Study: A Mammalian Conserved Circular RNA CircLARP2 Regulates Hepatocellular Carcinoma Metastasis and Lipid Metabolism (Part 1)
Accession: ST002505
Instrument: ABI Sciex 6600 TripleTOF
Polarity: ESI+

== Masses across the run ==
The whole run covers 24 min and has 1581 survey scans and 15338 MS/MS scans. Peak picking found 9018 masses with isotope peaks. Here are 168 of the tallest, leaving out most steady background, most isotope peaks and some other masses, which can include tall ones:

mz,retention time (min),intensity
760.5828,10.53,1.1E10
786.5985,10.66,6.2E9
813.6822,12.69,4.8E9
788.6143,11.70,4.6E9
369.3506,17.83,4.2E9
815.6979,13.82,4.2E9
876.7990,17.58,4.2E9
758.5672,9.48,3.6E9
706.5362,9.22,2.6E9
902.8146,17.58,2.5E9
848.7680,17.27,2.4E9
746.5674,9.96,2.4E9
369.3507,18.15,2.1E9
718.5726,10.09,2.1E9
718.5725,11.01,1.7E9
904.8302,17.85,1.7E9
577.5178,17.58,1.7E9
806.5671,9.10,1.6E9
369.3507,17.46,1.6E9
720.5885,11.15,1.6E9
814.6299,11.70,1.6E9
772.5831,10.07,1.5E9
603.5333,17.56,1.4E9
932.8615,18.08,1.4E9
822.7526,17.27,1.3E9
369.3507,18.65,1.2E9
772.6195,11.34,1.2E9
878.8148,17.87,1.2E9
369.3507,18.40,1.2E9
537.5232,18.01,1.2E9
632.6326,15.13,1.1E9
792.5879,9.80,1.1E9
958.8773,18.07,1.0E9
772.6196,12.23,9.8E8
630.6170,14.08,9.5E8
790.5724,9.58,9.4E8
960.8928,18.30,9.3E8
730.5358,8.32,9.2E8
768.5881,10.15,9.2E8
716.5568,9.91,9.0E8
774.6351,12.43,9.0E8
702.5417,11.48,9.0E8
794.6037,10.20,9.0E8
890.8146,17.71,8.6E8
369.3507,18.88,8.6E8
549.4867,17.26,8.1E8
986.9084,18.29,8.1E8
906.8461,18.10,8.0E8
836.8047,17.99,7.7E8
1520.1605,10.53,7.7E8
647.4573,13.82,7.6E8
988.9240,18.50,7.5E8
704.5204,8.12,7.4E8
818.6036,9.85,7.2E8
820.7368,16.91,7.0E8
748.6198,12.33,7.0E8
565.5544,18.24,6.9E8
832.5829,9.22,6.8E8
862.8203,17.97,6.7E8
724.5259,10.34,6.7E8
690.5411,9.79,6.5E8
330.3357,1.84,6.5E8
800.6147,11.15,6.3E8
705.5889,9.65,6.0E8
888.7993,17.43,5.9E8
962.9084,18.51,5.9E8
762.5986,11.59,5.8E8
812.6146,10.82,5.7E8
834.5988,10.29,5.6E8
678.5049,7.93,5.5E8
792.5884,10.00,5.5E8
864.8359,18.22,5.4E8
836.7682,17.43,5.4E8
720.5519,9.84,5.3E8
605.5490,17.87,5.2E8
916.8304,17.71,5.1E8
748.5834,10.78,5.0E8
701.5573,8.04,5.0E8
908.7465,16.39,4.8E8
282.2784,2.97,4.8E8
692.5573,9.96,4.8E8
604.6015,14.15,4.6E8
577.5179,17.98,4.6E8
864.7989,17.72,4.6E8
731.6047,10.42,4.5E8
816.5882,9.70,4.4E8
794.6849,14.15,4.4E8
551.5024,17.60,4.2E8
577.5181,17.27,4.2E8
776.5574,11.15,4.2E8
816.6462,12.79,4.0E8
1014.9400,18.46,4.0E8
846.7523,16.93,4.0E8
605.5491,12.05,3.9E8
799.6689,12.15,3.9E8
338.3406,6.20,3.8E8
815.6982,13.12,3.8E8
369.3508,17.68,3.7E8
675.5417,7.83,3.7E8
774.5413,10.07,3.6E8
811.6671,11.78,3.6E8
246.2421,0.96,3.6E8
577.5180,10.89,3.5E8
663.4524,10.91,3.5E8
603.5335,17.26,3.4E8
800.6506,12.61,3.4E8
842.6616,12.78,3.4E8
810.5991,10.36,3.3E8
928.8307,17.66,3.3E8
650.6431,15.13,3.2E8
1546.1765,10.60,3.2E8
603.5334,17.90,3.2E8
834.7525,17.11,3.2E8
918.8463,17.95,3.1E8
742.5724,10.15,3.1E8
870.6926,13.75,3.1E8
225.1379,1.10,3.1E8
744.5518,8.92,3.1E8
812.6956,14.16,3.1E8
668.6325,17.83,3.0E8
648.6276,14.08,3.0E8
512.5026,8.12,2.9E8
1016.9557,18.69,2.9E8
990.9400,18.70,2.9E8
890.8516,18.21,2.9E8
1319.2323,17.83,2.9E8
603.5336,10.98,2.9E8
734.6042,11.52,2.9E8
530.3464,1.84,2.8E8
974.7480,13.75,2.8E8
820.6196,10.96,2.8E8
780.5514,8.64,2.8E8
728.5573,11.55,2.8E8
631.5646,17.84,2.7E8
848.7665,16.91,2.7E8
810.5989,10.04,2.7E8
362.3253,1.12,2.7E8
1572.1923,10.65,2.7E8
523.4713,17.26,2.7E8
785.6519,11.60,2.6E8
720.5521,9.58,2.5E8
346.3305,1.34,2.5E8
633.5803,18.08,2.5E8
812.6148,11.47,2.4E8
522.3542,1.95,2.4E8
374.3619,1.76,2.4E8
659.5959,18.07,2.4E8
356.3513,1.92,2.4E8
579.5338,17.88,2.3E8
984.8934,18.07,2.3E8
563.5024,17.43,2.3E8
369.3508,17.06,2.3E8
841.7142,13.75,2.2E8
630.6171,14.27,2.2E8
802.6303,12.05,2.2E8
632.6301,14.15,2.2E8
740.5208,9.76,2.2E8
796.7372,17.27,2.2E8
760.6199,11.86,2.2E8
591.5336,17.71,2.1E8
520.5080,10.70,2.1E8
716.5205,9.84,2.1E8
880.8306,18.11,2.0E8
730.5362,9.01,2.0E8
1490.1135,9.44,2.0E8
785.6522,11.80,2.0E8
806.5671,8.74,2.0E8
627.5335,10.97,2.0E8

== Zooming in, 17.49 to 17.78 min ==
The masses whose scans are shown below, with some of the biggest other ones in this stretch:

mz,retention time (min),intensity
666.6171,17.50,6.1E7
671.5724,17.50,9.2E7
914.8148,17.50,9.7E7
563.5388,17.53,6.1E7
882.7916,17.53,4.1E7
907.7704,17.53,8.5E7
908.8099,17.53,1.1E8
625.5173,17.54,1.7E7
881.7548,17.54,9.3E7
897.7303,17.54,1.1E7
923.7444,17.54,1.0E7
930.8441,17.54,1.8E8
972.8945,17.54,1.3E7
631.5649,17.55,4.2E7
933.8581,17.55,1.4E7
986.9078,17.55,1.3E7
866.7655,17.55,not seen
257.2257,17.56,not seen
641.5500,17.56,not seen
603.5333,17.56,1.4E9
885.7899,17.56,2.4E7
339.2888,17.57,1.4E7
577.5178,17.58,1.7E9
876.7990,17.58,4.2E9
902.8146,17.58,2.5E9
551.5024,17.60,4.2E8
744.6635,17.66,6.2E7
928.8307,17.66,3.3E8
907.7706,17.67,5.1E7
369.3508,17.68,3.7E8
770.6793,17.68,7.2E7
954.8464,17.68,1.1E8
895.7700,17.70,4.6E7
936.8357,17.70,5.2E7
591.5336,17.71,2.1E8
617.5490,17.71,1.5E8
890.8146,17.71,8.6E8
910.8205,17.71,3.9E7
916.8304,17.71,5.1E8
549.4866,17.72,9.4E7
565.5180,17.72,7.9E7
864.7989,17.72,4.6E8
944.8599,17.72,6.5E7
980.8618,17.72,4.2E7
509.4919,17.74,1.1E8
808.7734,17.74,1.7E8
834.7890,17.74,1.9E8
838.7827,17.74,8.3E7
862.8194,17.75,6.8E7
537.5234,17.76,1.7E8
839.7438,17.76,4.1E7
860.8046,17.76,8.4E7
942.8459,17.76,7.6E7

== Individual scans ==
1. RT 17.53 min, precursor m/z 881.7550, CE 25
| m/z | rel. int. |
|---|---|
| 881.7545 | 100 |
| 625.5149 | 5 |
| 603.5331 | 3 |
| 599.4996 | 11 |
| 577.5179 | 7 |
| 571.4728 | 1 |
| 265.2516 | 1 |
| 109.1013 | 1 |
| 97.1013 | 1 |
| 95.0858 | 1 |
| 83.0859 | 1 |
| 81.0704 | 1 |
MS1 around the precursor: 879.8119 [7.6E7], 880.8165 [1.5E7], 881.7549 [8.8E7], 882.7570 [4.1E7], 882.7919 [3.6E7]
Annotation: Ion C55H102NaO6+, likely [M+Na]+ of C55H102O6; structure open. Likely class: Glycerolipids.
Annotated peaks: 881.7545: precursor; 603.5331: C37H72NaO4+; 599.4996: C37H68NaO4+; 571.4728: C37H63O4+; 109.1013: C8H13+; 97.1013: C7H13+; 95.0858: C7H11+; 83.0859: C6H11+; 81.0704: C6H9+

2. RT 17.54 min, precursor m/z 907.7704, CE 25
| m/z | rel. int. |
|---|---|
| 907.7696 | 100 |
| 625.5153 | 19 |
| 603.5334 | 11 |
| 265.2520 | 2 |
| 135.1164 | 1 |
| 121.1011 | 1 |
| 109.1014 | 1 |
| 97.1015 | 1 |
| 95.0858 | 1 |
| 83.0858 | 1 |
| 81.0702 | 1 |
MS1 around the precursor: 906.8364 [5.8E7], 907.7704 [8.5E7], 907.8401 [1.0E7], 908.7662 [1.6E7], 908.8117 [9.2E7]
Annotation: C57H104O6, [M+Na]+: TG 54:3 or an isomer (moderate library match).
Annotated peaks: 907.7696: precursor; 625.5153: C39H70NaO4+; 265.2520: C18H33O+; 135.1164: C10H15+; 121.1011: C9H13+; 109.1014: C8H13+; 97.1015: C7H13+; 95.0858: C7H11+; 83.0858: C6H11+; 81.0702: C6H9+

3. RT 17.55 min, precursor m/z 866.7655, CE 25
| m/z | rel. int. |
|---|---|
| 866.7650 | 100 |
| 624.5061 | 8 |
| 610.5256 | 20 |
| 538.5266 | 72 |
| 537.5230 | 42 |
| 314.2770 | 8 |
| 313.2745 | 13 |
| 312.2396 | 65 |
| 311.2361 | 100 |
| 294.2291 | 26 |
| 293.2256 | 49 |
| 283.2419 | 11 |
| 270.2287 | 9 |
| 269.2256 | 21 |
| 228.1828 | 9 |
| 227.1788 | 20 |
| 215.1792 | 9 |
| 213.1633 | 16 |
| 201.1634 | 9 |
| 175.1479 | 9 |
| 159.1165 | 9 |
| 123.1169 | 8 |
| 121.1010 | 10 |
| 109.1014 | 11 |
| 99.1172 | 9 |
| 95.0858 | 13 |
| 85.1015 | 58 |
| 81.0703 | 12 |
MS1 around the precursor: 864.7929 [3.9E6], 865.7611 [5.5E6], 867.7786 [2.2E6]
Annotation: By mass alone: 159.1165 C12H15+, 123.1169 C9H15+, 121.1010 C9H13+, 109.1014 C8H13+, 99.1172 C7H15+, 95.0858 C7H11+, 85.1015 C6H13+, 81.0703 C6H9+. No confident formula. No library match.

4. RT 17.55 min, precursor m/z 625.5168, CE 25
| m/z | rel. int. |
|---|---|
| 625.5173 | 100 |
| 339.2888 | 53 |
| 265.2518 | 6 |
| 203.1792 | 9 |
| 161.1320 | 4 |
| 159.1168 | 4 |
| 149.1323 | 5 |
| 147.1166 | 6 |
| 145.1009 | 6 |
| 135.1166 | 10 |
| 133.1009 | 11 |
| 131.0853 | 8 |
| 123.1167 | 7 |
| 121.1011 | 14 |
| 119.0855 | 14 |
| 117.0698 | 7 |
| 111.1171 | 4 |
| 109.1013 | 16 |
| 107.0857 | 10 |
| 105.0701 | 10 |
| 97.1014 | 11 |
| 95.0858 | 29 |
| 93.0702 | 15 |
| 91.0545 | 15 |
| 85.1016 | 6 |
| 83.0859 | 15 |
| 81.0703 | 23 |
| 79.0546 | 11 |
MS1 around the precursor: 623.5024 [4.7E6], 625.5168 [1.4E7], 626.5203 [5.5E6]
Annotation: Comes out with scan 2, which has this ion among its fragments, so it may be a piece formed before the scan. Without that clue: Ion C41H69O4+, likely [M+H-H2O]+ of C41H70O5; structure open. Likely class: Glycerolipids.
Annotated peaks: 625.5173: precursor; 339.2888: C21H39O3+; 203.1792: C15H23+; 161.1320: C12H17+; 159.1168: C12H15+; 149.1323: C11H17+; 147.1166: C11H15+; 145.1009: C11H13+; 135.1166: C10H15+; 133.1009: C10H13+; 131.0853: C10H11+; 123.1167: C9H15+; 121.1011: C9H13+; 119.0855: C9H11+; 117.0698: C9H9+; 111.1171: C8H15+; 109.1013: C8H13+; 107.0857: C8H11+; 105.0701: C8H9+; 97.1014: C7H13+; 95.0858: C7H11+; 93.0702: C7H9+; 91.0545: C7H7+; 85.1016: C6H13+; 83.0859: C6H11+; 81.0703: C6H9+; 79.0546: C6H7+

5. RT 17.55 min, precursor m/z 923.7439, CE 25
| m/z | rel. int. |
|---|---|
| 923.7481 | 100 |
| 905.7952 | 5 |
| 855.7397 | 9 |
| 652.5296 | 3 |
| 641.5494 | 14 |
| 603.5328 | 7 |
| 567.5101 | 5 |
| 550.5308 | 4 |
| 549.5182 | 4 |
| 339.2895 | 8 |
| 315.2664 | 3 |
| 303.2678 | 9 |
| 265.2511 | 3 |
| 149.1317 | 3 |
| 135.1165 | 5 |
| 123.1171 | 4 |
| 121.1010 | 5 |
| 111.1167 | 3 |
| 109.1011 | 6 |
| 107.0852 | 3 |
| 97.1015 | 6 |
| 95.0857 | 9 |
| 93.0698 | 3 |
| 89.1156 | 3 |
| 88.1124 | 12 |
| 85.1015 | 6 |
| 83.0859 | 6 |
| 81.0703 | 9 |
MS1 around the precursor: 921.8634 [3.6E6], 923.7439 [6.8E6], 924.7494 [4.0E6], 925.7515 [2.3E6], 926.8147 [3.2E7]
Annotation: Comes out with scan 2, and together they fit one molecule, C57H104O6, as [M+Na]+ there and [M+K]+ here. So this ion is probably C57H104KO6+.
Annotated peaks: 923.7481: precursor; 641.5494: C42H73O4+; 339.2895: C21H39O3+; 303.2678: C21H35O+; 149.1317: C11H17+; 135.1165: C10H15+; 123.1171: C9H15+; 121.1010: C9H13+; 111.1167: C8H15+; 109.1011: C8H13+; 107.0852: C8H11+; 97.1015: C7H13+; 95.0857: C7H11+; 93.0698: C7H9+; 85.1015: C6H13+; 83.0859: C6H11+; 81.0703: C6H9+

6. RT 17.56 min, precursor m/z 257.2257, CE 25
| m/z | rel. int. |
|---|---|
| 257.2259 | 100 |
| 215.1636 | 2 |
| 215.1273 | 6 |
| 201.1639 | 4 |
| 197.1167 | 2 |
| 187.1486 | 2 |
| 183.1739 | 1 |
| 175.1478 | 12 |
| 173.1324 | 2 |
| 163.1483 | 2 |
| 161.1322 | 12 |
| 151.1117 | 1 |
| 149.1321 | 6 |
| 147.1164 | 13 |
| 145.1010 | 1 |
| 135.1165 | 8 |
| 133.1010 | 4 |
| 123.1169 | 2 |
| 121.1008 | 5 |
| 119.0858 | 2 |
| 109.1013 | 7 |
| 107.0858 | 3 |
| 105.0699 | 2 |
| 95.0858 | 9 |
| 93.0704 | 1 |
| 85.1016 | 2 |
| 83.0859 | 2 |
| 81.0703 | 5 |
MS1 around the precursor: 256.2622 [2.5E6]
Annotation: The ion is C19H29+.
Chance of each structure: Androstane-3,17-diol, CC12CCC3C(CCC4CC(O)CCC43C)C1CCC2O as [M+H-2H2O]+ 16%; CC12CCCC1C1CC=C3CC(O)CCC3(C)C1CC2 as [M+H-H2O]+ 9%; CC12CCCC=C1CCC1C2CCC2(C)C(O)CCC12 as [M+H-H2O]+ 9%; not listed 66%
Annotated peaks: 257.2259: precursor; 201.1639: C15H21+ (C4H8 lost); 187.1486: C14H19+ (C5H10 lost); 175.1478: C13H19+ (C6H10 lost); 173.1324: C13H17+ (C6H12 lost); 163.1483: C12H19+ (C7H10 lost); 161.1322: C12H17+ (C7H12 lost); 149.1321: C11H17+; 147.1164: C11H15+; 145.1010: C11H13+; 135.1165: C10H15+; 133.1010: C10H13+; 123.1169: C9H15+; 121.1008: C9H13+; 119.0858: C9H11+; 109.1013: C8H13+; 107.0858: C8H11+; 105.0699: C8H9+; 95.0858: C7H11+; 93.0704: C7H9+; 85.1016: C6H13+; 83.0859: C6H11+; 81.0703: C6H9+

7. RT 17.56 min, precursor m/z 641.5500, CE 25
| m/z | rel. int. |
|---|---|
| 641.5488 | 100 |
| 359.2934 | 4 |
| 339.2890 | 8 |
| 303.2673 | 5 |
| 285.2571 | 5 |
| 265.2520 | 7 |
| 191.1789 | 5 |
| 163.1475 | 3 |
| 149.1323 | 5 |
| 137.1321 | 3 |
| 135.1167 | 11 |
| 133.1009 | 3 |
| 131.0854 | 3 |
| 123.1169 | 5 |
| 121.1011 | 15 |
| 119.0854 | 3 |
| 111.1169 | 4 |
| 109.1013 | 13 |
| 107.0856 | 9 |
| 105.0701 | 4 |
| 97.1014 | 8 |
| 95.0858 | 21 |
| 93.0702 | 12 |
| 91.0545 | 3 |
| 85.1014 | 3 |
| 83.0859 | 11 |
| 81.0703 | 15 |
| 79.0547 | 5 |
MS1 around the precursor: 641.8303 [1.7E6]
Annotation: Ion formula probably C42H73O4+.
Annotated peaks: 641.5488: precursor; 339.2890: C21H39O3+; 285.2571: C21H33+; 265.2520: C18H33O+; 191.1789: C14H23+; 163.1475: C12H19+; 149.1323: C11H17+; 137.1321: C10H17+; 135.1167: C10H15+; 133.1009: C10H13+; 131.0854: C10H11+; 123.1169: C9H15+; 121.1011: C9H13+; 119.0854: C9H11+; 111.1169: C8H15+; 109.1013: C8H13+; 107.0856: C8H11+; 105.0701: C8H9+; 97.1014: C7H13+; 95.0858: C7H11+; 93.0702: C7H9+; 91.0545: C7H7+; 85.1014: C6H13+; 83.0859: C6H11+; 81.0703: C6H9+; 79.0547: C6H7+

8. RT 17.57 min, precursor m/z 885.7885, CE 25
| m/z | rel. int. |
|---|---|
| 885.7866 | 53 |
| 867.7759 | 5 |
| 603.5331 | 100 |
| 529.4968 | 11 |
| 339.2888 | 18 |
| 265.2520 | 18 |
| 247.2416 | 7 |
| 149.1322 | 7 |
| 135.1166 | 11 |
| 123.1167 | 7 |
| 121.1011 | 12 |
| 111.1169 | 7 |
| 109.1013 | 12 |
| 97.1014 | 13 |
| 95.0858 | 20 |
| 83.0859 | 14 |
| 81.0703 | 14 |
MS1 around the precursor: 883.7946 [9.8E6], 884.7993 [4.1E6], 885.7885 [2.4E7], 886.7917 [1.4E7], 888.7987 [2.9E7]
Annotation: The ion is C57H105O6+.
Annotated peaks: 885.7866: precursor; 529.4968: C36H65O2+; 339.2888: C21H39O3+; 265.2520: C18H33O+; 247.2416: C18H31+; 149.1322: C11H17+; 135.1166: C10H15+; 123.1167: C9H15+; 121.1011: C9H13+; 111.1169: C8H15+; 109.1013: C8H13+; 97.1014: C7H13+; 95.0858: C7H11+; 83.0859: C6H11+; 81.0703: C6H9+

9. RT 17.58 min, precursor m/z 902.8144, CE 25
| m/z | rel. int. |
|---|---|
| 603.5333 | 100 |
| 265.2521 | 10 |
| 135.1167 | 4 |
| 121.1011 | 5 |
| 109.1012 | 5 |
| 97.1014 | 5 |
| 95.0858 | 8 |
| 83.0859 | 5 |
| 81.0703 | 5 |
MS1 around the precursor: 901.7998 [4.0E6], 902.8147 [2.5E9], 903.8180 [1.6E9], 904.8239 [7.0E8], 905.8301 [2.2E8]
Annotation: Appears at about the same time as scan 8, and the two masses fit one molecule, C57H104O6, as [M+H]+ there and [M+NH4]+ here. Level 3: TG 54:3 | C57H104O6 | [M+NH4]+. Sum composition; the individual chains are not resolved.
Annotated peaks: 603.5333: C39H71O4+; 265.2521: C18H33O+; 135.1167: C10H15+; 121.1011: C9H13+; 109.1012: C8H13+; 97.1014: C7H13+; 95.0858: C7H11+; 83.0859: C6H11+; 81.0703: C6H9+

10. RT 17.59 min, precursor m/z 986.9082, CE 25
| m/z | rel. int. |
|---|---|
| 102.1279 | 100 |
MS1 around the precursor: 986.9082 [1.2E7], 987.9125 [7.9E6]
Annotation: Ion formula probably C63H120NO6+.

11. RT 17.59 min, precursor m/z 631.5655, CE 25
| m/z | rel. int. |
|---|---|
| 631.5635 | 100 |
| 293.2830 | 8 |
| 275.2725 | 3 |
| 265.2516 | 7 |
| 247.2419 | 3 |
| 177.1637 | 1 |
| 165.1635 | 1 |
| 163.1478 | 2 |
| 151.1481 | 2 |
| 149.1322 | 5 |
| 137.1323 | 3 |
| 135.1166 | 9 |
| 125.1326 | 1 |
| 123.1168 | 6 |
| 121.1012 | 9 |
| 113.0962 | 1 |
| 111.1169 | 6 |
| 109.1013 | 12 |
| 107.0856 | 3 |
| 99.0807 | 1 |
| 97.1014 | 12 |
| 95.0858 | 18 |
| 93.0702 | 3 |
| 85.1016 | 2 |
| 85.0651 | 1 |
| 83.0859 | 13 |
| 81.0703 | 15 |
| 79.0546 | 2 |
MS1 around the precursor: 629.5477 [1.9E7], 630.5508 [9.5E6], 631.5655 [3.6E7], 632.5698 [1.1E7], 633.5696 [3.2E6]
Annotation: The ion is C41H75O4+. Likely class: Glycerolipids.
Annotated peaks: 631.5635: precursor; 247.2419: C18H31+; 177.1637: C13H21+; 165.1635: C12H21+; 163.1478: C12H19+; 151.1481: C11H19+; 149.1322: C11H17+; 137.1323: C10H17+; 135.1166: C10H15+; 125.1326: C9H17+; 123.1168: C9H15+; 121.1012: C9H13+; 113.0962: C7H13O+; 111.1169: C8H15+; 109.1013: C8H13+; 107.0856: C8H11+; 99.0807: C6H11O+; 97.1014: C7H13+; 95.0858: C7H11+; 93.0702: C7H9+; 85.1016: C6H13+; 85.0651: C5H9O+; 83.0859: C6H11+; 81.0703: C6H9+; 79.0546: C6H7+

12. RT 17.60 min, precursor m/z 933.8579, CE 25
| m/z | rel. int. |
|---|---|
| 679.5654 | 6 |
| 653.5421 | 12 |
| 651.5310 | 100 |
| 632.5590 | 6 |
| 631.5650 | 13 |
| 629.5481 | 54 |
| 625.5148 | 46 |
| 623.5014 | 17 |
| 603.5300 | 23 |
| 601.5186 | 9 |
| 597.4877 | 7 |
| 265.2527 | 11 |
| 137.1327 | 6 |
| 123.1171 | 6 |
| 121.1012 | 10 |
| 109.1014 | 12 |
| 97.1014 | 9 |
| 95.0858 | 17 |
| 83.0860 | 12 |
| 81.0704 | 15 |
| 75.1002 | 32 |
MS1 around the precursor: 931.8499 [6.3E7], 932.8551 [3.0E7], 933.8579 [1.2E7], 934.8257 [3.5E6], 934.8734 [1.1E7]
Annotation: The ion is C58H113N2O6+. Another ion of the same compound would help confirm this.
Annotated peaks: 651.5310: C38H71N2O6+; 631.5650: C41H75O4+; 629.5481: C36H73N2O6+; 625.5148: C36H69N2O6+; 623.5014: C36H67N2O6+; 603.5300: C34H71N2O6+; 265.2527: C18H33O+; 137.1327: C10H17+; 123.1171: C9H15+; 121.1012: C9H13+; 109.1014: C8H13+; 97.1014: C7H13+; 95.0858: C7H11+; 83.0860: C6H11+; 81.0704: C6H9+

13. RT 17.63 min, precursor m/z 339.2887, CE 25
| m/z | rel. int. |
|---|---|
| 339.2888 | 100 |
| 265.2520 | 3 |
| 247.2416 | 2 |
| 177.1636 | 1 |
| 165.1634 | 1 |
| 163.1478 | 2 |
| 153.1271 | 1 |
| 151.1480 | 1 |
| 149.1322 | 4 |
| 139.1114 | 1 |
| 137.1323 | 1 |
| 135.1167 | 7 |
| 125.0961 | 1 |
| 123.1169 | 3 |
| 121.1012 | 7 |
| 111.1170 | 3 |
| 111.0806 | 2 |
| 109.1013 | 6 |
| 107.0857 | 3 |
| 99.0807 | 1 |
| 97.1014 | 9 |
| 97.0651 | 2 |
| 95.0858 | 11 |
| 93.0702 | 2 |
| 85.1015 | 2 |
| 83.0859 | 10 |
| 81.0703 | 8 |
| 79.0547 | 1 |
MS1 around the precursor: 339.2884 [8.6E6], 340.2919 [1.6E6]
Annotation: The ion is C21H39O3+. Likely class: Glycerolipids.
Annotated peaks: 339.2888: precursor; 265.2520: C18H33O+ (C3H6O2 lost); 247.2416: C18H31+ (C3H8O3 lost); 177.1636: C13H21+; 165.1634: C12H21+; 163.1478: C12H19+; 153.1271: C10H17O+; 151.1480: C11H19+; 149.1322: C11H17+; 139.1114: C9H15O+; 137.1323: C10H17+; 135.1167: C10H15+; 125.0961: C8H13O+; 123.1169: C9H15+; 121.1012: C9H13+; 111.1170: C8H15+; 111.0806: C7H11O+; 109.1013: C8H13+; 107.0857: C8H11+; 99.0807: C6H11O+; 97.1014: C7H13+; 97.0651: C6H9O+; 95.0858: C7H11+; 93.0702: C7H9+; 85.1015: C6H13+; 83.0859: C6H11+; 81.0703: C6H9+; 79.0547: C6H7+

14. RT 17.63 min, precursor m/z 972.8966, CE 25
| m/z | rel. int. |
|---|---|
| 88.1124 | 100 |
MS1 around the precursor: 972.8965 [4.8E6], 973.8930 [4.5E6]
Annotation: Ion formula probably C62H118NO6+.

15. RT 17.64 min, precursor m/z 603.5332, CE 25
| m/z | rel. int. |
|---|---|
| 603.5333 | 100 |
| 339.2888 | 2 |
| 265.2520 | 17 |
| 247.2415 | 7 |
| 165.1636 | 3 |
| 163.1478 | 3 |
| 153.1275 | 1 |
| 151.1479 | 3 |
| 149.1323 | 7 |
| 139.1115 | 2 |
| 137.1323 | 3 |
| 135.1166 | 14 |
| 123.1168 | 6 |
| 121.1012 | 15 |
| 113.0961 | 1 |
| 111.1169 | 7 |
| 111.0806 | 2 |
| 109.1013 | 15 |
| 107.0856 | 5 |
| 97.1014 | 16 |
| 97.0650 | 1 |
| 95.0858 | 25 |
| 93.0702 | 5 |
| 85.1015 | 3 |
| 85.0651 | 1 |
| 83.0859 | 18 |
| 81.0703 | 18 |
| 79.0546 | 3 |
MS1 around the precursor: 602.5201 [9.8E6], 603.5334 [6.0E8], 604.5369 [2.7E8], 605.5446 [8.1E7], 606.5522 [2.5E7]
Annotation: Comes out with scan 9, which has this ion among its fragments, so it may be a piece formed before the scan. Going by this scan only: The ion is C39H71O4+. Likely class: Glycerolipids.
Annotated peaks: 603.5333: precursor; 339.2888: C21H39O3+; 265.2520: C18H33O+; 247.2415: C18H31+; 165.1636: C12H21+; 163.1478: C12H19+; 153.1275: C10H17O+; 151.1479: C11H19+; 149.1323: C11H17+; 139.1115: C9H15O+; 137.1323: C10H17+; 135.1166: C10H15+; 123.1168: C9H15+; 121.1012: C9H13+; 113.0961: C7H13O+; 111.1169: C8H15+; 111.0806: C7H11O+; 109.1013: C8H13+; 107.0856: C8H11+; 97.1014: C7H13+; 97.0650: C6H9O+; 95.0858: C7H11+; 93.0702: C7H9+; 85.1015: C6H13+; 85.0651: C5H9O+; 83.0859: C6H11+; 81.0703: C6H9+; 79.0546: C6H7+

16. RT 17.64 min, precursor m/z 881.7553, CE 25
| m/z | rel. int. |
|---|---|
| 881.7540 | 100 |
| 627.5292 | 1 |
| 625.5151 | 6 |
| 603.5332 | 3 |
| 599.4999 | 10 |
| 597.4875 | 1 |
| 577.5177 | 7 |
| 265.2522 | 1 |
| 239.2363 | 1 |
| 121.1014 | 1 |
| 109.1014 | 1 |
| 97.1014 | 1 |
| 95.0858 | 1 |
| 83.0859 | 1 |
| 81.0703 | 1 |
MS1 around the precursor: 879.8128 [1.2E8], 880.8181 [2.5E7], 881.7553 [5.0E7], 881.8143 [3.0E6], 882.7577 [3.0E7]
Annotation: Ion C55H102NaO6+, likely [M+Na]+ of C55H102O6; structure open.
Annotated peaks: 881.7540: precursor; 625.5151: C39H70NaO4+; 603.5332: C37H72NaO4+; 599.4999: C37H68NaO4+; 597.4875: C37H66NaO4+; 265.2522: C18H33O+; 239.2363: C16H31O+; 121.1014: C9H13+; 109.1014: C8H13+; 97.1014: C7H13+; 95.0858: C7H11+; 83.0859: C6H11+; 81.0703: C6H9+

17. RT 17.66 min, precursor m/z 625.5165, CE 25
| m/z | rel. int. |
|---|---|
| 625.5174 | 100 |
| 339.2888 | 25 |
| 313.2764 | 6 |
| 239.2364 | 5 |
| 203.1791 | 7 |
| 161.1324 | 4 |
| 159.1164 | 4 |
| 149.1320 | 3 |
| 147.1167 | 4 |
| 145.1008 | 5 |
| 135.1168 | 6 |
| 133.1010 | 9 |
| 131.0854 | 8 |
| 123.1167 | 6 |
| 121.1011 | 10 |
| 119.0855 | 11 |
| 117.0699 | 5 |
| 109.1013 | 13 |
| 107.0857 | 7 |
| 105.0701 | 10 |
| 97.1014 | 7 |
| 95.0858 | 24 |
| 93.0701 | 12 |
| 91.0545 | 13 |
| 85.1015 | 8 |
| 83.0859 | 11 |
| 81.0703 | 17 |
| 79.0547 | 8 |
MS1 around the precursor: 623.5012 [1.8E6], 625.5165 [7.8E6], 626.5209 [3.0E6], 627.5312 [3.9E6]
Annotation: Appears at about the same time as scan 2, which has this ion among its fragments, so it may be a piece formed before the scan. Without that clue: Ion C41H69O4+, likely [M+H-H2O]+ of C41H70O5; structure open.
Annotated peaks: 625.5174: precursor; 339.2888: C21H39O3+; 239.2364: C16H31O+; 203.1791: C15H23+; 161.1324: C12H17+; 159.1164: C12H15+; 149.1320: C11H17+; 147.1167: C11H15+; 145.1008: C11H13+; 135.1168: C10H15+; 133.1010: C10H13+; 131.0854: C10H11+; 123.1167: C9H15+; 121.1011: C9H13+; 119.0855: C9H11+; 117.0699: C9H9+; 109.1013: C8H13+; 107.0857: C8H11+; 105.0701: C8H9+; 97.1014: C7H13+; 95.0858: C7H11+; 93.0701: C7H9+; 91.0545: C7H7+; 85.1015: C6H13+; 83.0859: C6H11+; 81.0703: C6H9+; 79.0547: C6H7+

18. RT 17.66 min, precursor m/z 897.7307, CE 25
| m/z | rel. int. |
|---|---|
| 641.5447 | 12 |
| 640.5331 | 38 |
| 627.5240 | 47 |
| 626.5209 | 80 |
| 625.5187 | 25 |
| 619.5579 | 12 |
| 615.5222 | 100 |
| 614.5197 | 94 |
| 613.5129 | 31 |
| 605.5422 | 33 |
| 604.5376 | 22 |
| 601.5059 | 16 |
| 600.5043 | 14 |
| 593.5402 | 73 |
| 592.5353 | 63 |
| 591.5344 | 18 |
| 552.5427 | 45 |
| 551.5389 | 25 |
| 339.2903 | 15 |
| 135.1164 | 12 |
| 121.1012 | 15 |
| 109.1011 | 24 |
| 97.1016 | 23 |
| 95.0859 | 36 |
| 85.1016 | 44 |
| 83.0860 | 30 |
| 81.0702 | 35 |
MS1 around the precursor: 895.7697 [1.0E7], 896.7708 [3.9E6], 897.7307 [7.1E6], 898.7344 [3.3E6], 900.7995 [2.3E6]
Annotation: Appears at about the same time as scan 1, and the two masses fit one molecule, C55H102O6, as [M+Na]+ there and [M+K]+ here. So this ion is probably C55H102KO6+.

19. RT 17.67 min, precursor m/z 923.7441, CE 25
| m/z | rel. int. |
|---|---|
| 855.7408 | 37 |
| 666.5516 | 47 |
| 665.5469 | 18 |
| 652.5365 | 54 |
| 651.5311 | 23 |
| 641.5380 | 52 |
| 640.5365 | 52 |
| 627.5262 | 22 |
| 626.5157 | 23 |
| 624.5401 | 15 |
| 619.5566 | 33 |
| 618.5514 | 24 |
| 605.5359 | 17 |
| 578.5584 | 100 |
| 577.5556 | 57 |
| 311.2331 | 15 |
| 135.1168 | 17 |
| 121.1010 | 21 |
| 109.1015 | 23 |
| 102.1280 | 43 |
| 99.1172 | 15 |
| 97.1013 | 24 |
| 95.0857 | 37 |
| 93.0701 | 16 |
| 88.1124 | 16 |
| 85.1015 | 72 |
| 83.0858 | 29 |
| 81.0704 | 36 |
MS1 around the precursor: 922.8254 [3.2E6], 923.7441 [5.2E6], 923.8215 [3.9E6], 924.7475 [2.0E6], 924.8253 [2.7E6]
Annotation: Appears at about the same time as scan 2, and the two masses fit one molecule, C57H104O6, as [M+Na]+ there and [M+K]+ here. That would make the ion C57H104KO6+.
Annotated peaks: 665.5469: C39H78KO5+; 651.5311: C38H76KO5+; 619.5566: C42H76K+; 618.5514: C42H75K+•; 577.5556: C38H73O3+; 135.1168: C10H15+; 121.1010: C9H13+; 109.1015: C8H13+; 99.1172: C7H15+; 97.1013: C7H13+; 95.0857: C7H11+; 93.0701: C7H9+; 85.1015: C6H13+; 83.0858: C6H11+; 81.0704: C6H9+

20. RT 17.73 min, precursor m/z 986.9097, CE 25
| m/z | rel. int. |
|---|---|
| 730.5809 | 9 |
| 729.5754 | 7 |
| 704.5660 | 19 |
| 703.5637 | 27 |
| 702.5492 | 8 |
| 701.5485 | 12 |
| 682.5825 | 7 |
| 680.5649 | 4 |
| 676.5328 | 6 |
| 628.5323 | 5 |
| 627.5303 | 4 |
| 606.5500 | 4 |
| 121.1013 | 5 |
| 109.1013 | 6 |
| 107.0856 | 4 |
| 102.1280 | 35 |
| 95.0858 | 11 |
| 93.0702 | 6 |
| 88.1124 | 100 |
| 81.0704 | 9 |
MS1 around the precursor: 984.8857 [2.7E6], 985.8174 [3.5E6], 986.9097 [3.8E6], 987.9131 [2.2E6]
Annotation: Ion formula probably C63H120NO6+. A better scan would help confirm this.
Annotated peaks: 121.1013: C9H13+; 109.1013: C8H13+; 107.0856: C8H11+; 95.0858: C7H11+; 93.0702: C7H9+; 81.0704: C6H9+

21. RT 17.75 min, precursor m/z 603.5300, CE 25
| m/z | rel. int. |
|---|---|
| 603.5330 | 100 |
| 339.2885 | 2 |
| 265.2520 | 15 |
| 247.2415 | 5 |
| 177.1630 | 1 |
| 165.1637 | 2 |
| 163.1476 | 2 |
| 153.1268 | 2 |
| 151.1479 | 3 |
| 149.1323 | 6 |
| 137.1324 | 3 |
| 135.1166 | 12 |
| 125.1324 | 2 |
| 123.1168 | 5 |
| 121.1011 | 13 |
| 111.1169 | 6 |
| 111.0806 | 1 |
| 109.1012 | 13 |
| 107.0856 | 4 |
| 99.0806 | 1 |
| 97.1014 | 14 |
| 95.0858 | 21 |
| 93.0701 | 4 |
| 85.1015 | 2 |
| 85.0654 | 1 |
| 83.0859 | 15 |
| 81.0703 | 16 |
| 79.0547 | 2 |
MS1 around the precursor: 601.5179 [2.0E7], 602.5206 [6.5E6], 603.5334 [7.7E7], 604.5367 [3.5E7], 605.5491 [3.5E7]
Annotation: Elutes with scan 9, which has this ion among its fragments, so it may be a piece broken off in the ion source. Without that clue: By mass alone: 165.1637 C12H21+, 151.1479 C11H19+, 149.1323 C11H17+, 137.1324 C10H17+, 135.1166 C10H15+, 125.1324 C9H17+, 123.1168 C9H15+, 121.1011 C9H13+, 111.1169 C8H15+, 111.0806 C7H11O+, 109.1012 C8H13+, 107.0856 C8H11+, 99.0806 C6H11O+, 97.1014 C7H13+, 95.0858 C7H11+, 93.0701 C7H9+, 85.1015 C6H13+, 85.0654 C5H9O+, 83.0859 C6H11+, 81.0703 C6H9+, 79.0547 C6H7+. No confident formula. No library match.

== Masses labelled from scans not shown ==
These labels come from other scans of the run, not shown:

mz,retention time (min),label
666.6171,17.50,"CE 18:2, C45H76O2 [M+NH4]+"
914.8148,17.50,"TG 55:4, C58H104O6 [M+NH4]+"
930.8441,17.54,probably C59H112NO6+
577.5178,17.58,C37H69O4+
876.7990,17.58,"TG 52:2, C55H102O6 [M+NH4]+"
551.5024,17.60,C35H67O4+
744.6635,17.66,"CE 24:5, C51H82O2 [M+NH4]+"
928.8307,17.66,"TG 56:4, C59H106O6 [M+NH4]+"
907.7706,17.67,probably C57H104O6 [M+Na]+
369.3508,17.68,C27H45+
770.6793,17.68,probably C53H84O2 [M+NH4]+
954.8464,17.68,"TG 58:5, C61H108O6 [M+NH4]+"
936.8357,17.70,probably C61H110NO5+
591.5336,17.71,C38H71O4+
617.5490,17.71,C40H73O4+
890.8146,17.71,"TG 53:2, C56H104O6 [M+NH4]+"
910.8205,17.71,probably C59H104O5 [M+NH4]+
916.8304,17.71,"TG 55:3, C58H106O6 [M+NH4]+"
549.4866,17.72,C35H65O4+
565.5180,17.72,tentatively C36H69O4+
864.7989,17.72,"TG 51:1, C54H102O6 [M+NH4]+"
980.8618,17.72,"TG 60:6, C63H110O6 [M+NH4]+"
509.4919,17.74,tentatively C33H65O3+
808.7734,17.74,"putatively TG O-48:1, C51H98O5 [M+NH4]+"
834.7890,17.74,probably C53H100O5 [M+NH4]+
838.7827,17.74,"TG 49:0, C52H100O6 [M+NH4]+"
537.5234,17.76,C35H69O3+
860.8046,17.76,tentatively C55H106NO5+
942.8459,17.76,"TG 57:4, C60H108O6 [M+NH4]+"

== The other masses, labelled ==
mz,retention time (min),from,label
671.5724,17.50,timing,probably [M+Na]+ of the molecule that gives 666.6171 (CE 18:2)
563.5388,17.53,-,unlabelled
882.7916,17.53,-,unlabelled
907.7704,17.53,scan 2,"tentatively TG 54:3 or an isomer, C57H104O6 [M+Na]+"
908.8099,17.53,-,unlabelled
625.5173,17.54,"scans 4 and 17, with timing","C41H69O4+, probably an in-source fragment of the molecule that gives 907.7704 (tentatively TG 54:3 or an isomer)"
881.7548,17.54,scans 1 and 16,probably C55H102O6 [M+Na]+
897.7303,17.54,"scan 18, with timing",probably [M+K]+ of the molecule that gives 881.7548 (C55H102O6)
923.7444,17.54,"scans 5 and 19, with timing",probably [M+K]+ of the molecule that gives 907.7704 (tentatively TG 54:3 or an isomer)
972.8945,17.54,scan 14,tentatively C62H118NO6+
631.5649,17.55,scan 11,C41H75O4+
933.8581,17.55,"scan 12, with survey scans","probably an isotope peak of 930.8441, and not the ion that its scan alone suggests"
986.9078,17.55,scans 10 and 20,tentatively C63H120NO6+
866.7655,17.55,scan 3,unlabelled
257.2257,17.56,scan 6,"C19H29+ (not in the survey scan, so doubtful)"
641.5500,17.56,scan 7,"tentatively C42H73O4+ (not in the survey scan, so doubtful)"
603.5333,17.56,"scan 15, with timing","C39H71O4+, probably an in-source fragment of the molecule that gives 902.8146 (TG 54:3)"
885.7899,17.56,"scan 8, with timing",probably [M+H]+ of the molecule that gives 902.8146 (TG 54:3)
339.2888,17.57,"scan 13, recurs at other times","C21H39O3+ (perhaps background, or a peak's tail)"
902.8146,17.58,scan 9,"TG 54:3, C57H104O6 [M+NH4]+"
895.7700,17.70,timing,probably [M+Na]+ of the molecule that gives 890.8146 (TG 53:2)
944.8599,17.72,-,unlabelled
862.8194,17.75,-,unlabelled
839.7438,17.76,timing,probably [M+Na]+ of the molecule that gives 834.7890 (C53H100O5)

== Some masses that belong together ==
- At 17.50 min, 2 masses probably come from one molecule, CE 18:2 (C45H76O2): 666.6171 [M+NH4]+ and 671.5724 [M+Na]+.
- At 17.53 min, 3 masses probably come from one molecule, tentatively TG 54:3 or an isomer (C57H104O6): 907.7704 [M+Na]+, 923.7444 [M+K]+ and 625.5173 fragment.
- At 17.54 min, 2 masses probably come from one molecule, C55H102O6: 881.7548 [M+Na]+ and 897.7303 [M+K]+.
- At 17.58 min, 3 masses probably come from one molecule, TG 54:3 (C57H104O6): 902.8146 [M+NH4]+, 885.7899 [M+H]+ and 603.5333 fragment.
- At 17.71 min, 2 masses probably come from one molecule, TG 53:2 (C56H104O6): 890.8146 [M+NH4]+ and 895.7700 [M+Na]+.
- At 17.74 min, 2 masses probably come from one molecule, C53H100O5: 834.7890 [M+NH4]+ and 839.7438 [M+Na]+.